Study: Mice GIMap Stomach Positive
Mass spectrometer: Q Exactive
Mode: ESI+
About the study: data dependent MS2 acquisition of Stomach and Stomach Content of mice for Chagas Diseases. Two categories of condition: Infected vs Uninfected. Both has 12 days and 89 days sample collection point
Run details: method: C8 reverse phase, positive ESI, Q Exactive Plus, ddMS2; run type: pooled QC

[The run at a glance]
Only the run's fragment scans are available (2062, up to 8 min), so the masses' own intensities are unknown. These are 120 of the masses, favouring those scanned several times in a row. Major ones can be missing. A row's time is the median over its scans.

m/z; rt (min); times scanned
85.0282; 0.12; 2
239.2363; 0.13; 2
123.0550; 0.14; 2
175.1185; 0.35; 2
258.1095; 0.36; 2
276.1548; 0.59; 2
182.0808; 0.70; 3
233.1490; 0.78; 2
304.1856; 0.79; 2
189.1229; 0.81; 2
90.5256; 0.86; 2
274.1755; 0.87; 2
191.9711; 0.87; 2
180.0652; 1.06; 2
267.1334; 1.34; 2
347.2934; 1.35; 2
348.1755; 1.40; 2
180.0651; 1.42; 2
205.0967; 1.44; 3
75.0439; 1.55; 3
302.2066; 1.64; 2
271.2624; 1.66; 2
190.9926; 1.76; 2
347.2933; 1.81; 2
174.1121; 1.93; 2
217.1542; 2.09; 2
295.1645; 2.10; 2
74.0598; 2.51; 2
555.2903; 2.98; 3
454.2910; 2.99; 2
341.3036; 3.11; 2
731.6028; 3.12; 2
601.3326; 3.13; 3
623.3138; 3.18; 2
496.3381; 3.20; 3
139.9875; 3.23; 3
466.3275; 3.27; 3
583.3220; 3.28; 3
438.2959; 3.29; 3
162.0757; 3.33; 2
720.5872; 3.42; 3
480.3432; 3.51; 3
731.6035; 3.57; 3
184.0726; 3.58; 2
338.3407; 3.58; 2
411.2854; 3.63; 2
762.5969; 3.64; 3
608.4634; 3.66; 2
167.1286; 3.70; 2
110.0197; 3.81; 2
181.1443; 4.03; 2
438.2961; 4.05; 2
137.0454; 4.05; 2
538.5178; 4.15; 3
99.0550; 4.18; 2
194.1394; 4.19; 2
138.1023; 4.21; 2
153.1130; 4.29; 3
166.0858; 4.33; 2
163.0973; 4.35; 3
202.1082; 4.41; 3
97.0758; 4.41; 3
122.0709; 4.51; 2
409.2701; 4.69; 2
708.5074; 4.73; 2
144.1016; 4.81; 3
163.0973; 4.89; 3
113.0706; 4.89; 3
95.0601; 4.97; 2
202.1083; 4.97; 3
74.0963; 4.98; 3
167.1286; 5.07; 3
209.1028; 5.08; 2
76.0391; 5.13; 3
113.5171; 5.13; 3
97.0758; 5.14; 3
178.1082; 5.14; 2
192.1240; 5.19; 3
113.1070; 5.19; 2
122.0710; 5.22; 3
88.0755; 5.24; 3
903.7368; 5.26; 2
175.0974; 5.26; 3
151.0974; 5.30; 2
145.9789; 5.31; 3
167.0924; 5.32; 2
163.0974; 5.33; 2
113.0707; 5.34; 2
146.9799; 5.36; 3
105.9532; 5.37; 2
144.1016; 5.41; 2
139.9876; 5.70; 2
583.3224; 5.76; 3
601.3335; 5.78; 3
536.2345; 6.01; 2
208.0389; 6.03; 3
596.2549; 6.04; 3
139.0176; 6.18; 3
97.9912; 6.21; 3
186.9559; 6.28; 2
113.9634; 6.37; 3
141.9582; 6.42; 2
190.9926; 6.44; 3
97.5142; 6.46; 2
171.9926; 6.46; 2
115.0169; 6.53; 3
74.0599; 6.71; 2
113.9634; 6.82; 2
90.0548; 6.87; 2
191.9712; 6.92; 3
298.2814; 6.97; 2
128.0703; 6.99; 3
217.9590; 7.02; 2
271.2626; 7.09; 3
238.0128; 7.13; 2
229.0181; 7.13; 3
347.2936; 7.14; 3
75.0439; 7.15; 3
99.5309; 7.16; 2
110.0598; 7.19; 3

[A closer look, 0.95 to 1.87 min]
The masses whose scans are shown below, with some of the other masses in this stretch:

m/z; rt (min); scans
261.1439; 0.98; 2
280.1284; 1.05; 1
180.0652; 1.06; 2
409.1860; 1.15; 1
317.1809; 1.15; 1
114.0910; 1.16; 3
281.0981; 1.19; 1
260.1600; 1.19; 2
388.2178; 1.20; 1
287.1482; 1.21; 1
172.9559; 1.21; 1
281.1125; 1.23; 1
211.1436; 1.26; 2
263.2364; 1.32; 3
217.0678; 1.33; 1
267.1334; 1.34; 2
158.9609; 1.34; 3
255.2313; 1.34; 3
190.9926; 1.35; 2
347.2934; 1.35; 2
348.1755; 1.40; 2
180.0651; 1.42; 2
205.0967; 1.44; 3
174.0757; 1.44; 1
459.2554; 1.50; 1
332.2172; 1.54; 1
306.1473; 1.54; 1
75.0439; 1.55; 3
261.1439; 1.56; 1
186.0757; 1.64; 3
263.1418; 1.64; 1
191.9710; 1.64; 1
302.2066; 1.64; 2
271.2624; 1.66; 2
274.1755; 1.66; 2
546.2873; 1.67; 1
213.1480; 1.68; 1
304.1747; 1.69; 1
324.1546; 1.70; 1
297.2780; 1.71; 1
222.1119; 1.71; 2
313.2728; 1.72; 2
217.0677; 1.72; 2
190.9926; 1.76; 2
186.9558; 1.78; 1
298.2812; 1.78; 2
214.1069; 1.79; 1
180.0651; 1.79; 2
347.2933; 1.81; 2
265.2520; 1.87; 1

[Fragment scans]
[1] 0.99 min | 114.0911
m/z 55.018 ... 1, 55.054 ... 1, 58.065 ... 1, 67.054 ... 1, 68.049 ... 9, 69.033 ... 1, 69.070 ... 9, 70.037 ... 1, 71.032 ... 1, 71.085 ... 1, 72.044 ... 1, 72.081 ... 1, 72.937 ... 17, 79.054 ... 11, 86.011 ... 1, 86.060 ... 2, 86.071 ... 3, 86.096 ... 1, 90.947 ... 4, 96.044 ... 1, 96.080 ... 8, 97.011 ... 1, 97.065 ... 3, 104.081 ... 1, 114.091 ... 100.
[M+H]+ of C6H11NO; best candidate, uncertain: Caprolactam, OC1=NCCCCC1.
Chance of each structure:
Caprolactam, OC1=NCCCCC1 as [M+H]+ 53%
Aminocaproic acid, NCCCCCC(=O)O as [M+H-H2O]+ 4%
other 43%
Peaks:
55.054 C4H7+ (C2H5NO lost)
58.065 C3H8N+ (C3H4O lost)
67.054 C5H7+ (CH5NO lost)
68.049 C4H6N+ (C2H6O lost)
69.033 C4H5O+ (C2H7N lost)
69.070 C5H9+ (CH3NO lost)
71.085 C5H11+ (HNCO lost)
72.044 C3H6NO+ (C3H6 lost)
72.081 C4H10N+ (C2H2O lost)
79.054 C6H7+ (H2O + NH3 lost)
86.060 C4H8NO+ (C2H4 lost)
86.096 C5H12N+ (CO lost)
96.080 C6H10N+ (H2O lost)
97.065 C6H9O+ (NH3 lost)
114.091 precursor

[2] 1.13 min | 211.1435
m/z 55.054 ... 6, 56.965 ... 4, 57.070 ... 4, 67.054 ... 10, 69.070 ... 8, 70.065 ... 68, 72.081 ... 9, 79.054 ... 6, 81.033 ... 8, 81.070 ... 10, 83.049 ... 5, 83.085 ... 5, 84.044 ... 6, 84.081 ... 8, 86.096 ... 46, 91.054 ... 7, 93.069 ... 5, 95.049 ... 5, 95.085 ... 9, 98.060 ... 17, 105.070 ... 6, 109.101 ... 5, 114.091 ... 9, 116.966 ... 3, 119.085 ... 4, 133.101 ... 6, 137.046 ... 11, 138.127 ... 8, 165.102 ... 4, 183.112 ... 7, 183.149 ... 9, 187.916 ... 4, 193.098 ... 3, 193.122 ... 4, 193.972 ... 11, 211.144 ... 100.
[M+H]+ of C11H18N2O2; probably Cyclo(proline-leucine), CC(C)CC1NC(=O)C2CCCN2C1=O or a near isomer.
Chance of each structure for C11H18N2O2 [M+H]+:
Cyclo(proline-leucine), CC(C)CC1NC(=O)C2CCCN2C1=O 36%
other 64%
Peaks:
55.054 C4H7+ (C7H12N2O2 lost)
57.070 C4H9+ (C7H10N2O2 lost)
67.054 C5H7+ (C6H12N2O2 lost)
69.070 C5H9+ (C6H10N2O2 lost)
70.065 C4H8N+ (C7H11NO2 lost)
72.081 C4H10N+ (C7H9NO2 lost)
79.054 C6H7+ (C5H12N2O2 lost)
81.033 C5H5O+ (C6H14N2O lost)
81.070 C6H9+ (C5H10N2O2 lost)
83.049 C5H7O+ (C6H12N2O lost)
83.085 C6H11+ (C5H8N2O2 lost)
84.044 C4H6NO+ (C7H13NO lost)
84.081 C5H10N+ (C6H9NO2 lost)
86.096 C5H12N+ (C6H7NO2 lost)
91.054 C7H7+ (C4H12N2O2 lost)
93.069 C7H9+ (C4H10N2O2 lost)
95.049 C6H7O+ (C5H12N2O lost)
95.085 C7H11+ (C4H8N2O2 lost)
98.060 C5H8NO+ (C6H11NO lost)
105.070 C8H9+ (C3H10N2O2 lost)
109.101 C8H13+ (C3H6N2O2 lost)
114.091 C6H12NO+ (C5H7NO lost)
119.085 C9H11+ (C2H8N2O2 lost)
133.101 C10H13+ (CH6N2O2 lost)
138.127 C9H16N+ (C2H3NO2 lost)
165.102 C9H13N2O+ (C2H6O lost)
183.112 C9H15N2O2+ (C2H4 lost)
183.149 C10H19N2O+ (CO lost)
211.144 precursor

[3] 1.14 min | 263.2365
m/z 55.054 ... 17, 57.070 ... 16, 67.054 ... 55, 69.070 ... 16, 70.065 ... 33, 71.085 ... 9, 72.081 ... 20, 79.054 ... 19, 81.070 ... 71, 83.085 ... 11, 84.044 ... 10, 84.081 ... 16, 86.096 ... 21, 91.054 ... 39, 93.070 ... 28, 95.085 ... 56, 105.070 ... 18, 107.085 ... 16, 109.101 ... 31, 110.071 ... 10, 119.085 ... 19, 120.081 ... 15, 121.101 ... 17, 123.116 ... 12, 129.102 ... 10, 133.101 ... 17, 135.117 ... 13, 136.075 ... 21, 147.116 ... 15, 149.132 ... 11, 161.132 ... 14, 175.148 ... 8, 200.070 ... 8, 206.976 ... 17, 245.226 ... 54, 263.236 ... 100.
Mass differences fit H2O to 245.226. By mass alone: 161.132 C12H17+, 149.132 C11H17+, 147.116 C11H15+, 135.117 C10H15+, 133.101 C10H13+, 123.116 C9H15+, 121.101 C9H13+, 119.085 C9H11+, 109.101 C8H13+, 107.085 C8H11+, 105.070 C8H9+, 95.085 C7H11+, 93.070 C7H9+, 91.054 C7H7+, 83.085 C6H11+, 81.070 C6H9+, 79.054 C6H7+, 71.085 C5H11+, 69.070 C5H9+, 67.054 C5H7+, 57.070 C4H9+, 55.054 C4H7+.

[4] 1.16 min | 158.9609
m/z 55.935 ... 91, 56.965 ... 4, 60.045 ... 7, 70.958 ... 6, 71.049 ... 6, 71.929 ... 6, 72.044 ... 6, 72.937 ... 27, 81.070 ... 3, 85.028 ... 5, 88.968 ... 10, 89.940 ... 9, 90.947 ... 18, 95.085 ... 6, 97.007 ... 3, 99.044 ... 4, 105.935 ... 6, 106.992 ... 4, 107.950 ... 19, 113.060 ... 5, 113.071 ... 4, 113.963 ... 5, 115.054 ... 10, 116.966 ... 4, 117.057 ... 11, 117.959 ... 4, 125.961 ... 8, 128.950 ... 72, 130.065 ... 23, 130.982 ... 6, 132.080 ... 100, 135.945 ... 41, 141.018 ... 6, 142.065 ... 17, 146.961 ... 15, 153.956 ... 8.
Likely inorganic or metal-containing ion.

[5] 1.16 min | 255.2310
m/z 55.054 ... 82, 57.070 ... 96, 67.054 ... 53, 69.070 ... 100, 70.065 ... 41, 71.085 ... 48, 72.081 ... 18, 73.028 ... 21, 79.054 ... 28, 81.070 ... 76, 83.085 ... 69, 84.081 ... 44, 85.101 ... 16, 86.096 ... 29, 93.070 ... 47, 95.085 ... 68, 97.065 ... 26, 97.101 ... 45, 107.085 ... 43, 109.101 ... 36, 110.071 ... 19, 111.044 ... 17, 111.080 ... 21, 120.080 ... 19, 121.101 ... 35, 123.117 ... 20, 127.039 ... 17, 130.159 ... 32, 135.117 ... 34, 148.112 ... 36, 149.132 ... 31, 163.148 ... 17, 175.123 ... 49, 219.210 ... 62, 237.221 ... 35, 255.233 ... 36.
Mass differences fit H2O to 237.221, 2 H2O to 219.210. By mass alone: 123.117 C9H15+, 111.080 C7H11O+, 109.101 C8H13+, 97.101 C7H13+, 97.065 C6H9O+, 95.085 C7H11+, 85.101 C6H13+, 83.085 C6H11+, 81.070 C6H9+, 73.028 C3H5O2+, 71.085 C5H11+, 69.070 C5H9+, 67.054 C5H7+, 57.070 C4H9+, 55.054 C4H7+.

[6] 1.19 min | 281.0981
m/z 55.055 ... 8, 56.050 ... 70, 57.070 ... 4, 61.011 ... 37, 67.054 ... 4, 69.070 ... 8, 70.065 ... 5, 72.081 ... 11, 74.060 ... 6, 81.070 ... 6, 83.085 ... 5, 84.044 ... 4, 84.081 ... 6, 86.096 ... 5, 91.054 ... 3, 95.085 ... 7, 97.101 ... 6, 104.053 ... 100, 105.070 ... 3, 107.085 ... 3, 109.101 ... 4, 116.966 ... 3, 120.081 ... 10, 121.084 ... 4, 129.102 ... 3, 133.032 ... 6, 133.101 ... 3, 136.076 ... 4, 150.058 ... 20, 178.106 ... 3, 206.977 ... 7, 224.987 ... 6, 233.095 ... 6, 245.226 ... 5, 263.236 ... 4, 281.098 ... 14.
[M+H]+ of C10H20N2O3S2; probably H-met-met-oh, CSCCC(N)C(=O)NC(CCSC)C(=O)O or a near isomer. Class: Carboxylic acids and derivatives.
Peaks:
55.055 C4H7+
56.050 C3H6N+
61.011 C2H5S+
67.054 C5H7+
69.070 C5H9+
70.065 C4H8N+
72.081 C4H10N+
74.060 C3H8NO+
81.070 C6H9+
83.085 C6H11+ (C4H10N2O3S2 lost)
84.081 C5H10N+ (C5H11NO3S2 lost)
86.096 C5H12N+ (C5H9NO3S2 lost)
95.085 C7H11+ (C3H10N2O3S2 lost)
97.101 C7H13+ (C3H8N2O3S2 lost)
104.053 C4H10NS+ (C6H11NO3S lost)
120.081 C8H10N+
133.032 C5H9O2S+ (C5H12N2OS lost)
150.058 C5H12NO2S+ (C5H9NOS lost)
233.095 C9H17N2O3S+ (CH4S lost)
281.098 precursor

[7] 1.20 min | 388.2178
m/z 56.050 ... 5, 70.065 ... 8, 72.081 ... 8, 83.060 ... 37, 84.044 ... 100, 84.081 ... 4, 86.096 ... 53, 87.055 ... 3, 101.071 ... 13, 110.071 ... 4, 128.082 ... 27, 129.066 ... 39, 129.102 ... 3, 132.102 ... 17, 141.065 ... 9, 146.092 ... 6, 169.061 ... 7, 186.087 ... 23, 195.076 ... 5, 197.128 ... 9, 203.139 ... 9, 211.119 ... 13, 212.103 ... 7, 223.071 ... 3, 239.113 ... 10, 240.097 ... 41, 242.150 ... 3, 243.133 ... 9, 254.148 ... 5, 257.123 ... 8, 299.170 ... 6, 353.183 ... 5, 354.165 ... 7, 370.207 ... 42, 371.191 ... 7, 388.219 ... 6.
Ion C16H30N5O6+, likely [M+H]+ of C16H29N5O6; structure open.
Chance of each structure for C16H29N5O6 [M+H]+:
Gln-Gln-Leu, CC(C)CC(NC(=O)C(CCC(N)=O)NC(=O)C(N)CCC(N)=O)C(=O)O 28%
Gln-Gln-Ile, CCC(C)C(NC(=O)C(CCC(N)=O)NC(=O)C(N)CCC(N)=O)C(=O)O 15%
other 57%
Peaks:
56.050 C3H6N+
70.065 C4H8N+
72.081 C4H10N+
83.060 C4H7N2+
84.044 C4H6NO+
84.081 C5H10N+
86.096 C5H12N+
101.071 C4H9N2O+
110.071 C5H8N3+
128.082 C5H10N3O+
129.066 C5H9N2O2+
132.102 C6H14NO2+
141.065 C6H9N2O2+
146.092 C5H12N3O2+
169.061 C7H9N2O3+
186.087 C7H12N3O3+
195.076 C9H11N2O3+ (C7H19N3O3 lost)
197.128 C10H17N2O2+ (C6H13N3O4 lost)
203.139 C9H19N2O3+ (C7H11N3O3 lost)
211.119 C9H15N4O2+ (C7H15NO4 lost)
212.103 C9H14N3O3+ (C7H16N2O3 lost)
239.113 C10H15N4O3+ (C6H15NO3 lost)
240.097 C10H14N3O4+ (C6H16N2O2 lost)
243.133 C11H19N2O4+ (C5H11N3O2 lost)
254.148 C12H20N3O3+ (C4H10N2O3 lost)
257.123 C10H17N4O4+ (C6H13NO2 lost)
299.170 C13H23N4O4+ (C3H7NO2 lost)
370.207 C16H28N5O5+ (H2O lost)
371.191 C16H27N4O6+ (NH3 lost)
388.219 precursor

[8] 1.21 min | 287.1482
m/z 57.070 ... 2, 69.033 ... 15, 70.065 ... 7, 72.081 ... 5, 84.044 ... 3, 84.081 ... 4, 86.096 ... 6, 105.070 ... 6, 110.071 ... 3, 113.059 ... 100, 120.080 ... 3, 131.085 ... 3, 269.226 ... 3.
Likely C=C(C)C(=O)OCCOCCOCCOC(=O)C(=C)C (C14H22O6, [M+H]+).
Chance of each structure for C14H22O6 [M+H]+:
C=C(C)C(=O)OCCOCCOCCOC(=O)C(=C)C 71%
other 29%
Peaks:
69.033 C4H5O+ from *C(=O)C(=C)C
105.070 C8H9+ (C6H14O6 lost)
113.059 C6H9O2+ from *CCOC(=O)C(=C)C

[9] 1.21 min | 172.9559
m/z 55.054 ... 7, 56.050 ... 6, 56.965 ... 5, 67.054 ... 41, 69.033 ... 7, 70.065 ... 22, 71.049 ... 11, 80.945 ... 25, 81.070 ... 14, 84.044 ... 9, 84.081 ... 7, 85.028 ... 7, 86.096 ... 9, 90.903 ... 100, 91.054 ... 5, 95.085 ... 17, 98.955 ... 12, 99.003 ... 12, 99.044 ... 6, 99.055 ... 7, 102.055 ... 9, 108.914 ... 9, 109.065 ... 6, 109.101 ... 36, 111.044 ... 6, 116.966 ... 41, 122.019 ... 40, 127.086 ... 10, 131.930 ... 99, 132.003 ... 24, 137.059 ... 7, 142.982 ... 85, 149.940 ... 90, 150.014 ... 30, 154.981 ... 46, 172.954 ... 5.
Mass differences fit C2H2O3 to 98.955.

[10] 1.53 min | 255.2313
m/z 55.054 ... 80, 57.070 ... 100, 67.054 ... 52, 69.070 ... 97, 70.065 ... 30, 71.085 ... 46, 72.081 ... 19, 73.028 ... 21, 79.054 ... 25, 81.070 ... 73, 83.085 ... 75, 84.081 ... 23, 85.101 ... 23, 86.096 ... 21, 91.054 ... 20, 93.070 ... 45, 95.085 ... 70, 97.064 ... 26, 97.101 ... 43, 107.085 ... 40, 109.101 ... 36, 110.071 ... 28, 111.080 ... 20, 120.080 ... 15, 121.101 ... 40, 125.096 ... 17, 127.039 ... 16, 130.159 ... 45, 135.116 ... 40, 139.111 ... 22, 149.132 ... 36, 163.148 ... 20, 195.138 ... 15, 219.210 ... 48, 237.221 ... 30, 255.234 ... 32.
[M+H-H2O]+, C16H32O3, C(CCCCCCCCCO)CCCCCC(=O)O, 16-hydroxypalmitic acid [level 2] In shorthand, FA 16:0;O. Chain isomers are possible.
Peaks:
55.054 C4H7+
57.070 C4H9+ (C12H22O2 lost)
67.054 C5H7+ (C11H24O2 lost)
69.070 C5H9+ (C11H22O2 lost)
71.085 C5H11+ (C11H20O2 lost)
79.054 C6H7+
81.070 C6H9+ (C10H22O2 lost)
83.085 C6H11+ (C10H20O2 lost)
85.101 C6H13+ (C10H18O2 lost)
91.054 C7H7+
93.070 C7H9+
95.085 C7H11+ (C9H20O2 lost)
97.064 C6H9O+ (C10H22O lost)
97.101 C7H13+ (C9H18O2 lost)
107.085 C8H11+
109.101 C8H13+ (C8H18O2 lost)
111.080 C7H11O+ (C9H20O lost)
121.101 C9H13+
125.096 C8H13O+ (C8H18O lost)
135.116 C10H15+
139.111 C9H15O+ (C7H16O lost)
219.210 C16H27+ (2 H2O lost)
237.221 C16H29O+ (H2O lost)
255.234 precursor

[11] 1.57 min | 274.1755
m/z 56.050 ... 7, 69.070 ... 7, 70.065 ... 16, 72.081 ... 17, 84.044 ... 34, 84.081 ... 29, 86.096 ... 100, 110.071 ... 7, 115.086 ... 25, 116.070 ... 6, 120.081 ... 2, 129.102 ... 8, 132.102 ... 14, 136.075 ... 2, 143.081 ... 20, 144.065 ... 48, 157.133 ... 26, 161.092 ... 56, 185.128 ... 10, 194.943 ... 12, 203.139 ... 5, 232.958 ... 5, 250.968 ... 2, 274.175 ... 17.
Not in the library, but it fragments like isoleucyl-lysine (CCC(C)C(N)C(=O)NC(CCCCN)C(=O)O) offset by +13.9793 = +O -H2. Ion C12H24N3O4+, neutral C12H23N3O4. The link is tentative.
Peaks:
56.050 C3H6N+
69.070 C5H9+
70.065 C4H8N+
72.081 C4H10N+
84.044 C4H6NO+ (C8H18N2O3 lost)
84.081 C5H10N+ (C7H14N2O4 lost)
86.096 C5H12N+ (C7H12N2O4 lost)
115.086 C5H11N2O+ (C7H13NO3 lost)
120.081 C8H10N+
129.102 C6H13N2O+ (C6H11NO3 lost)
132.102 C6H14NO2+ (C6H10N2O2 lost)
143.081 C6H11N2O2+ (C6H13NO2 lost)
144.065 C6H10NO3+ (C6H14N2O lost)
161.092 C6H13N2O3+ (C6H11NO lost)
274.175 precursor

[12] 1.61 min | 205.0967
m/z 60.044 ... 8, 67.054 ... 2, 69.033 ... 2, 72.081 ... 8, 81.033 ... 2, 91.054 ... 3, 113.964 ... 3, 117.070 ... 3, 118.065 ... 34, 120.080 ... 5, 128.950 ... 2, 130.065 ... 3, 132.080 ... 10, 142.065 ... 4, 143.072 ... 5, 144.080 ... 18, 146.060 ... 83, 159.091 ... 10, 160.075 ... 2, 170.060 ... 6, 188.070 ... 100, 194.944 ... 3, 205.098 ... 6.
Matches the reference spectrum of Tryptophan. Formula C11H12N2O2, ion [M+H]+, structure NC(Cc1c[nH]c2ccccc12)C(=O)O. The isomer O=C(O)CNCc1c[nH]c2ccccc12 fits about as well.
Peaks:
91.054 C7H7+ (C4H6N2O2 lost)
117.070 C9H9+ (C2H4N2O2 lost)
118.065 C8H8N+ (C3H5NO2 lost)
130.065 C9H8N+ (C2H5NO2 lost)
132.080 C9H10N+ (C2H3NO2 lost)
142.065 C10H8N+ (CH5NO2 lost)
144.080 C10H10N+ (CH3NO2 lost)
146.060 C9H8NO+ (C2H5NO lost)
159.091 C10H11N2+ (CH2O2 lost)
160.075 C10H10NO+ (CH3NO lost)
170.060 C11H8NO+ (H2O + NH3 lost)
188.070 C11H10NO2+ (NH3 lost)
205.098 precursor

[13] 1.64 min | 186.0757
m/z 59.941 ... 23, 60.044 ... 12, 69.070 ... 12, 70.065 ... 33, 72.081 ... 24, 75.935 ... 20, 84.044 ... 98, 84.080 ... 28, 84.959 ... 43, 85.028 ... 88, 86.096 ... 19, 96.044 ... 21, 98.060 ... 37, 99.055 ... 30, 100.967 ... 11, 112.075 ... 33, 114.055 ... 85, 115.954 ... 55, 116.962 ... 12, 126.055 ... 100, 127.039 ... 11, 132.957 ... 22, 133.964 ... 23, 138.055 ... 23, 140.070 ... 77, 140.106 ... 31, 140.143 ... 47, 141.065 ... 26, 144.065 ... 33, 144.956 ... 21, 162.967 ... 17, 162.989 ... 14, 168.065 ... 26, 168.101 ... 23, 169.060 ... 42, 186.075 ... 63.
Ion formula C8H12NO4+; adduct and structure open.
Peaks:
60.044 C2H6NO+ (C6H6O3 lost)
69.070 C5H9+ (C3H3NO4 lost)
70.065 C4H8N+ (C4H4O4 lost)
72.081 C4H10N+ (C4H2O4 lost)
84.044 C4H6NO+ (C4H6O3 lost)
84.080 C5H10N+ (C3H2O4 lost)
85.028 C4H5O2+ (C4H7NO2 lost)
86.096 C5H12N+ (C3O4 lost)
96.044 C5H6NO+ (C3H6O3 lost)
98.060 C5H8NO+ (C3H4O3 lost)
112.075 C6H10NO+ (C2H2O3 lost)
114.055 C5H8NO2+ (C3H4O2 lost)
126.055 C6H8NO2+ (C2H4O2 lost)
127.039 C6H7O3+ (C2H5NO lost)
138.055 C7H8NO2+ (CH4O2 lost)
140.070 C7H10NO2+ (CH2O2 lost)
144.065 C6H10NO3+ (C2H2O lost)
168.065 C8H10NO3+ (H2O lost)
186.075 precursor

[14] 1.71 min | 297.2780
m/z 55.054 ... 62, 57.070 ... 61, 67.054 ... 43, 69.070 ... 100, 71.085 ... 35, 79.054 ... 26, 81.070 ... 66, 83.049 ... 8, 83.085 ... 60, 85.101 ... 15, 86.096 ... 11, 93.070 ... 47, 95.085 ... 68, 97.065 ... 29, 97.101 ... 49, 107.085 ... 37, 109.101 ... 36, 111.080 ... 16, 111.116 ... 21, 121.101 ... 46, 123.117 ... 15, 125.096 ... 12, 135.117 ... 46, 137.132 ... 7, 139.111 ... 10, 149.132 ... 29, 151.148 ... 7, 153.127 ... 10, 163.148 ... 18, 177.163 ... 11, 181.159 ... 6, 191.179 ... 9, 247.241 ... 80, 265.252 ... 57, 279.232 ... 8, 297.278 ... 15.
Level 4: C19H36O2 | [M+H]+.
Peaks:
55.054 C4H7+
57.070 C4H9+
67.054 C5H7+
69.070 C5H9+
71.085 C5H11+
79.054 C6H7+
81.070 C6H9+
83.049 C5H7O+
83.085 C6H11+
85.101 C6H13+
93.070 C7H9+
95.085 C7H11+
97.065 C6H9O+
97.101 C7H13+
107.085 C8H11+
109.101 C8H13+ (C11H24O2 lost)
111.080 C7H11O+ (C12H26O lost)
111.116 C8H15+ (C11H22O2 lost)
121.101 C9H13+
123.117 C9H15+ (C10H22O2 lost)
125.096 C8H13O+ (C11H24O lost)
135.117 C10H15+
137.132 C10H17+ (C9H20O2 lost)
139.111 C9H15O+ (C10H22O lost)
149.132 C11H17+
151.148 C11H19+ (C8H18O2 lost)
153.127 C10H17O+ (C9H20O lost)
163.148 C12H19+
181.159 C12H21O+ (C7H16O lost)
247.241 C18H31+
265.252 C18H33O+ (CH4O lost)
297.278 precursor

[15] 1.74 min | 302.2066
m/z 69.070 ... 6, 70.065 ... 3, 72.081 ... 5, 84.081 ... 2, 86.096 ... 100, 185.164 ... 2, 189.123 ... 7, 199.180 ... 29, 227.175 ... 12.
Ion C14H28N3O4+, likely [M+H]+ of C14H27N3O4; structure open.
Peaks:
69.070 C5H9+
72.081 C4H10N+
86.096 C5H12N+
189.123 C8H17N2O3+ (C6H11NO lost)
199.180 C11H23N2O+ (C3H5NO3 lost)
227.175 C12H23N2O2+ (C2H5NO2 lost)

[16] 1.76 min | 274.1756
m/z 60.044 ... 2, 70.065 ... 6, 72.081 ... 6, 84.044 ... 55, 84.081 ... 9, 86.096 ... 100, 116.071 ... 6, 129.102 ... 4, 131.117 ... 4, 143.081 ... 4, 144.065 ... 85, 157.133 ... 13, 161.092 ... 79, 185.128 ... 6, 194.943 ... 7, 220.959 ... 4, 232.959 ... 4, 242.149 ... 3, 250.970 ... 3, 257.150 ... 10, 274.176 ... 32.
Ion C12H24N3O4+, likely [M+H]+ of C12H23N3O4; structure open. Class: Carboxylic acids and derivatives.
Chance of each structure for C12H23N3O4 [M+H]+:
COC(=O)C(CCC(N)=O)NC(=O)C(N)CC(C)C (in silico) 13%
CCC(C)C(N)C(=O)NC(CCC(N)=O)C(=O)OC (in silico) 5%
other 82%
Peaks:
70.065 C4H8N+
72.081 C4H10N+
84.044 C4H6NO+ (C8H18N2O3 lost)
84.081 C5H10N+ (C7H14N2O4 lost)
86.096 C5H12N+ (C7H12N2O4 lost)
116.071 C5H10NO2+ (C7H14N2O2 lost)
143.081 C6H11N2O2+ (C6H13NO2 lost)
144.065 C6H10NO3+ (C6H14N2O lost)
157.133 C8H17N2O+ (C4H7NO3 lost)
161.092 C6H13N2O3+ (C6H11NO lost)
185.128 C9H17N2O2+ (C3H7NO2 lost)
257.150 C12H21N2O4+ (NH3 lost)
274.176 precursor

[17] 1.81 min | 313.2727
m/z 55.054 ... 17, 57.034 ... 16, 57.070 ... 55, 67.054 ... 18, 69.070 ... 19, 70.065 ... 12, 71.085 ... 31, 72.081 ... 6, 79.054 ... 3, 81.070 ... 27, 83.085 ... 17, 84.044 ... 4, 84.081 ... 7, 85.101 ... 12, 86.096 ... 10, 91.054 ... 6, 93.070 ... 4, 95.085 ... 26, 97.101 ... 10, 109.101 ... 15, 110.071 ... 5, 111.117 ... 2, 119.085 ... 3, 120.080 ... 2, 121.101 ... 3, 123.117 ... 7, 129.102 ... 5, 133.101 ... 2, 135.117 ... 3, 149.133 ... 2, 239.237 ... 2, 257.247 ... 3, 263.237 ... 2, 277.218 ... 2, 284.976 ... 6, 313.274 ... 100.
Precursor ion composition C19H37O3+; no structure assigned.
Peaks:
55.054 C4H7+
57.034 C3H5O+
57.070 C4H9+
67.054 C5H7+
69.070 C5H9+
71.085 C5H11+
79.054 C6H7+
81.070 C6H9+
83.085 C6H11+
85.101 C6H13+
91.054 C7H7+
93.070 C7H9+
95.085 C7H11+
97.101 C7H13+
109.101 C8H13+
111.117 C8H15+
119.085 C9H11+
121.101 C9H13+
123.117 C9H15+ (C10H22O3 lost)
135.117 C10H15+
257.247 C16H33O2+ (C3H4O lost)
313.274 precursor

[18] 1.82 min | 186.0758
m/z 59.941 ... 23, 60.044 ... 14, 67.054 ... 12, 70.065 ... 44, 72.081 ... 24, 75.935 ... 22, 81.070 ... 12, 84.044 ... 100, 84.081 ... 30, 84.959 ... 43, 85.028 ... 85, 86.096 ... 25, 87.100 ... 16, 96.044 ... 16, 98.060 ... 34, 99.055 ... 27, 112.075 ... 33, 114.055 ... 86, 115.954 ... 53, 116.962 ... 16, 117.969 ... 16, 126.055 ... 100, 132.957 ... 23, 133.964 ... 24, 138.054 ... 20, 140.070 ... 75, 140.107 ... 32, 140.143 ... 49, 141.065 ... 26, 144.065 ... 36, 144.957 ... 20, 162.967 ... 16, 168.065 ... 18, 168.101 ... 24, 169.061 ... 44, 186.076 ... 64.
Ion formula C8H12NO4+; adduct and structure open.
Peaks:
60.044 C2H6NO+ (C6H6O3 lost)
67.054 C5H7+ (C3H5NO4 lost)
70.065 C4H8N+ (C4H4O4 lost)
72.081 C4H10N+ (C4H2O4 lost)
81.070 C6H9+ (C2H3NO4 lost)
84.044 C4H6NO+ (C4H6O3 lost)
84.081 C5H10N+ (C3H2O4 lost)
85.028 C4H5O2+ (C4H7NO2 lost)
86.096 C5H12N+ (C3O4 lost)
96.044 C5H6NO+ (C3H6O3 lost)
98.060 C5H8NO+ (C3H4O3 lost)
112.075 C6H10NO+ (C2H2O3 lost)
114.055 C5H8NO2+ (C3H4O2 lost)
126.055 C6H8NO2+ (C2H4O2 lost)
138.054 C7H8NO2+ (CH4O2 lost)
140.070 C7H10NO2+ (CH2O2 lost)
144.065 C6H10NO3+ (C2H2O lost)
168.065 C8H10NO3+ (H2O lost)
186.076 precursor

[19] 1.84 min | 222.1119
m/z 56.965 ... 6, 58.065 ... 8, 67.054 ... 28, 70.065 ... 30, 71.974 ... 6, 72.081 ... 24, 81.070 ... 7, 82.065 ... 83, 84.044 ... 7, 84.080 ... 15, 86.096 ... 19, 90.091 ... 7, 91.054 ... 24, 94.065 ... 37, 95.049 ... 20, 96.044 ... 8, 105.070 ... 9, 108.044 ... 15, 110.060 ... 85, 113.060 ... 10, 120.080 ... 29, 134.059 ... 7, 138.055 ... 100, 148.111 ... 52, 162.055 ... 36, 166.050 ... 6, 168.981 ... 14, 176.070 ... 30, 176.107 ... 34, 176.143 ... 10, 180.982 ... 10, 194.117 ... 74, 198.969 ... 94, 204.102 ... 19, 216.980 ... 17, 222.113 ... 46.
Ion formula C12H16NO3+; adduct and structure open.
Chance of each structure:
CCC(C)C1C(=O)OCc2ccc(C=O)n21 as [M+H]+ 22%
CC(C)CC1C(=O)OCc2ccc(C=O)n21 as [M+H]+ 6%
1-(5-carboxypentyl)pyrraline, O=Cc1ccc(CO)n1CCCCCC(=O)O as [M+H-H2O]+ 5%
other 67%
Peaks:
58.065 C3H8N+ (C9H8O3 lost)
67.054 C5H7+ (C7H9NO3 lost)
70.065 C4H8N+ (C8H8O3 lost)
72.081 C4H10N+ (C8H6O3 lost)
81.070 C6H9+ (C6H7NO3 lost)
82.065 C5H8N+ (C7H8O3 lost)
84.044 C4H6NO+ (C8H10O2 lost)
84.080 C5H10N+ (C7H6O3 lost)
86.096 C5H12N+ (C7H4O3 lost)
90.091 C4H12NO+ (C8H4O2 lost)
91.054 C7H7+ (C5H9NO3 lost)
94.065 C6H8N+ (C6H8O3 lost)
95.049 C6H7O+ (C6H9NO2 lost)
96.044 C5H6NO+ (C7H10O2 lost)
105.070 C8H9+ (C4H7NO3 lost)
108.044 C6H6NO+ (C6H10O2 lost)
110.060 C6H8NO+ (C6H8O2 lost)
113.060 C6H9O2+ (C6H7NO lost)
120.080 C8H10N+ (C4H6O3 lost)
134.059 C8H8NO+ (C4H8O2 lost)
138.055 C7H8NO2+ (C5H8O lost)
148.111 C10H14N+ (C2H2O3 lost)
162.055 C9H8NO2+ (C3H8O lost)
166.050 C8H8NO3+ (C4H8 lost)
176.070 C10H10NO2+ (C2H6O lost)
176.107 C11H14NO+ (CH2O2 lost)
194.117 C11H16NO2+ (CO lost)
204.102 C12H14NO2+ (H2O lost)
222.113 precursor

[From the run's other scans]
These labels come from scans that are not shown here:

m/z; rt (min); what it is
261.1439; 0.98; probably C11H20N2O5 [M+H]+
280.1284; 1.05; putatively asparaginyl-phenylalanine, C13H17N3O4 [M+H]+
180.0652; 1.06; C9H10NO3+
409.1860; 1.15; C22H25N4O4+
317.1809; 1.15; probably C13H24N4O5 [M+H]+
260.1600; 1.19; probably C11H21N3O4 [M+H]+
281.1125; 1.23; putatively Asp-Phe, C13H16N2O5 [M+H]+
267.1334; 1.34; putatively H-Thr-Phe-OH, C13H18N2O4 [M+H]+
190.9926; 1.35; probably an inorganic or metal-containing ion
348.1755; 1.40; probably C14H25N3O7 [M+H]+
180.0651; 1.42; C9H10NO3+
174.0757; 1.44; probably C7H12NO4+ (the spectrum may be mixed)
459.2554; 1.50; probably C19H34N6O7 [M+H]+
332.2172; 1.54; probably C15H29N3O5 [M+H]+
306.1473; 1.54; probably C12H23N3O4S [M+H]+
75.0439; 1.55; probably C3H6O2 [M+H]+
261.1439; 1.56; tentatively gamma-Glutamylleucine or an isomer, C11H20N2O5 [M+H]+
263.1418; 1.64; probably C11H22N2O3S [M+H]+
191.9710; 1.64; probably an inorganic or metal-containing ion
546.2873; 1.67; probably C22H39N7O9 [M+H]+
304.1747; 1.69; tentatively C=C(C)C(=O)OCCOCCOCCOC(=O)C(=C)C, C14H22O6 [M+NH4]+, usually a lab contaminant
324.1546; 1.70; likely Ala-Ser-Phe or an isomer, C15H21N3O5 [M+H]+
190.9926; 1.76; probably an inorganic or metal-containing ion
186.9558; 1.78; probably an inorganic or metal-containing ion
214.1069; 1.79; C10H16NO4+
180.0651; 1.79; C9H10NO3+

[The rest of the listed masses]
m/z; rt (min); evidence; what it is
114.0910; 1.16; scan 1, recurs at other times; tentatively Caprolactam, C6H11NO [M+H]+, usually a lab contaminant (perhaps background, or a peak's tail)
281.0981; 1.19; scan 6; likely H-met-met-oh or an isomer, C10H20N2O3S2 [M+H]+
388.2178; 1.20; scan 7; probably C16H29N5O6 [M+H]+
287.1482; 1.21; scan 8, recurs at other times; likely C=C(C)C(=O)OCCOCCOCCOC(=O)C(=C)C, C14H22O6 [M+H]+, usually a lab contaminant (perhaps background, or a peak's tail)
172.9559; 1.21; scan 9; unlabelled
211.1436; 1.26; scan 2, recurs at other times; likely Cyclo(proline-leucine) or an isomer, C11H18N2O2 [M+H]+ (perhaps background, or a peak's tail)
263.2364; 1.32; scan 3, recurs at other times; unlabelled (perhaps background, or a peak's tail)
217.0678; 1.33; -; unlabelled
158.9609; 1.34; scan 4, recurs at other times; probably an inorganic or metal-containing ion (perhaps background, or a peak's tail)
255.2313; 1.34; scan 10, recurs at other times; putatively 16-hydroxypalmitic acid or an isomer, C16H32O3 [M+H-H2O]+ (perhaps background, or a peak's tail)
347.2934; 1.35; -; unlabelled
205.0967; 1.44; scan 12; putatively Tryptophan or an isomer, C11H12N2O2 [M+H]+
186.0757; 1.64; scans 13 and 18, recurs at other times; C8H12NO4+ (perhaps background, or a peak's tail)
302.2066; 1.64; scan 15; probably C14H27N3O4 [M+H]+
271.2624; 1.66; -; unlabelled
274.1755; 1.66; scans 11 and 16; probably C12H23N3O4 [M+H]+
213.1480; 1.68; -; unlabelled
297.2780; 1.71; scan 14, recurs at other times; probably C19H36O2 [M+H]+ (perhaps background, or a peak's tail)
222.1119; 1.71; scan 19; C12H16NO3+
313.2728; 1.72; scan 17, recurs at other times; C19H37O3+ (perhaps background, or a peak's tail)
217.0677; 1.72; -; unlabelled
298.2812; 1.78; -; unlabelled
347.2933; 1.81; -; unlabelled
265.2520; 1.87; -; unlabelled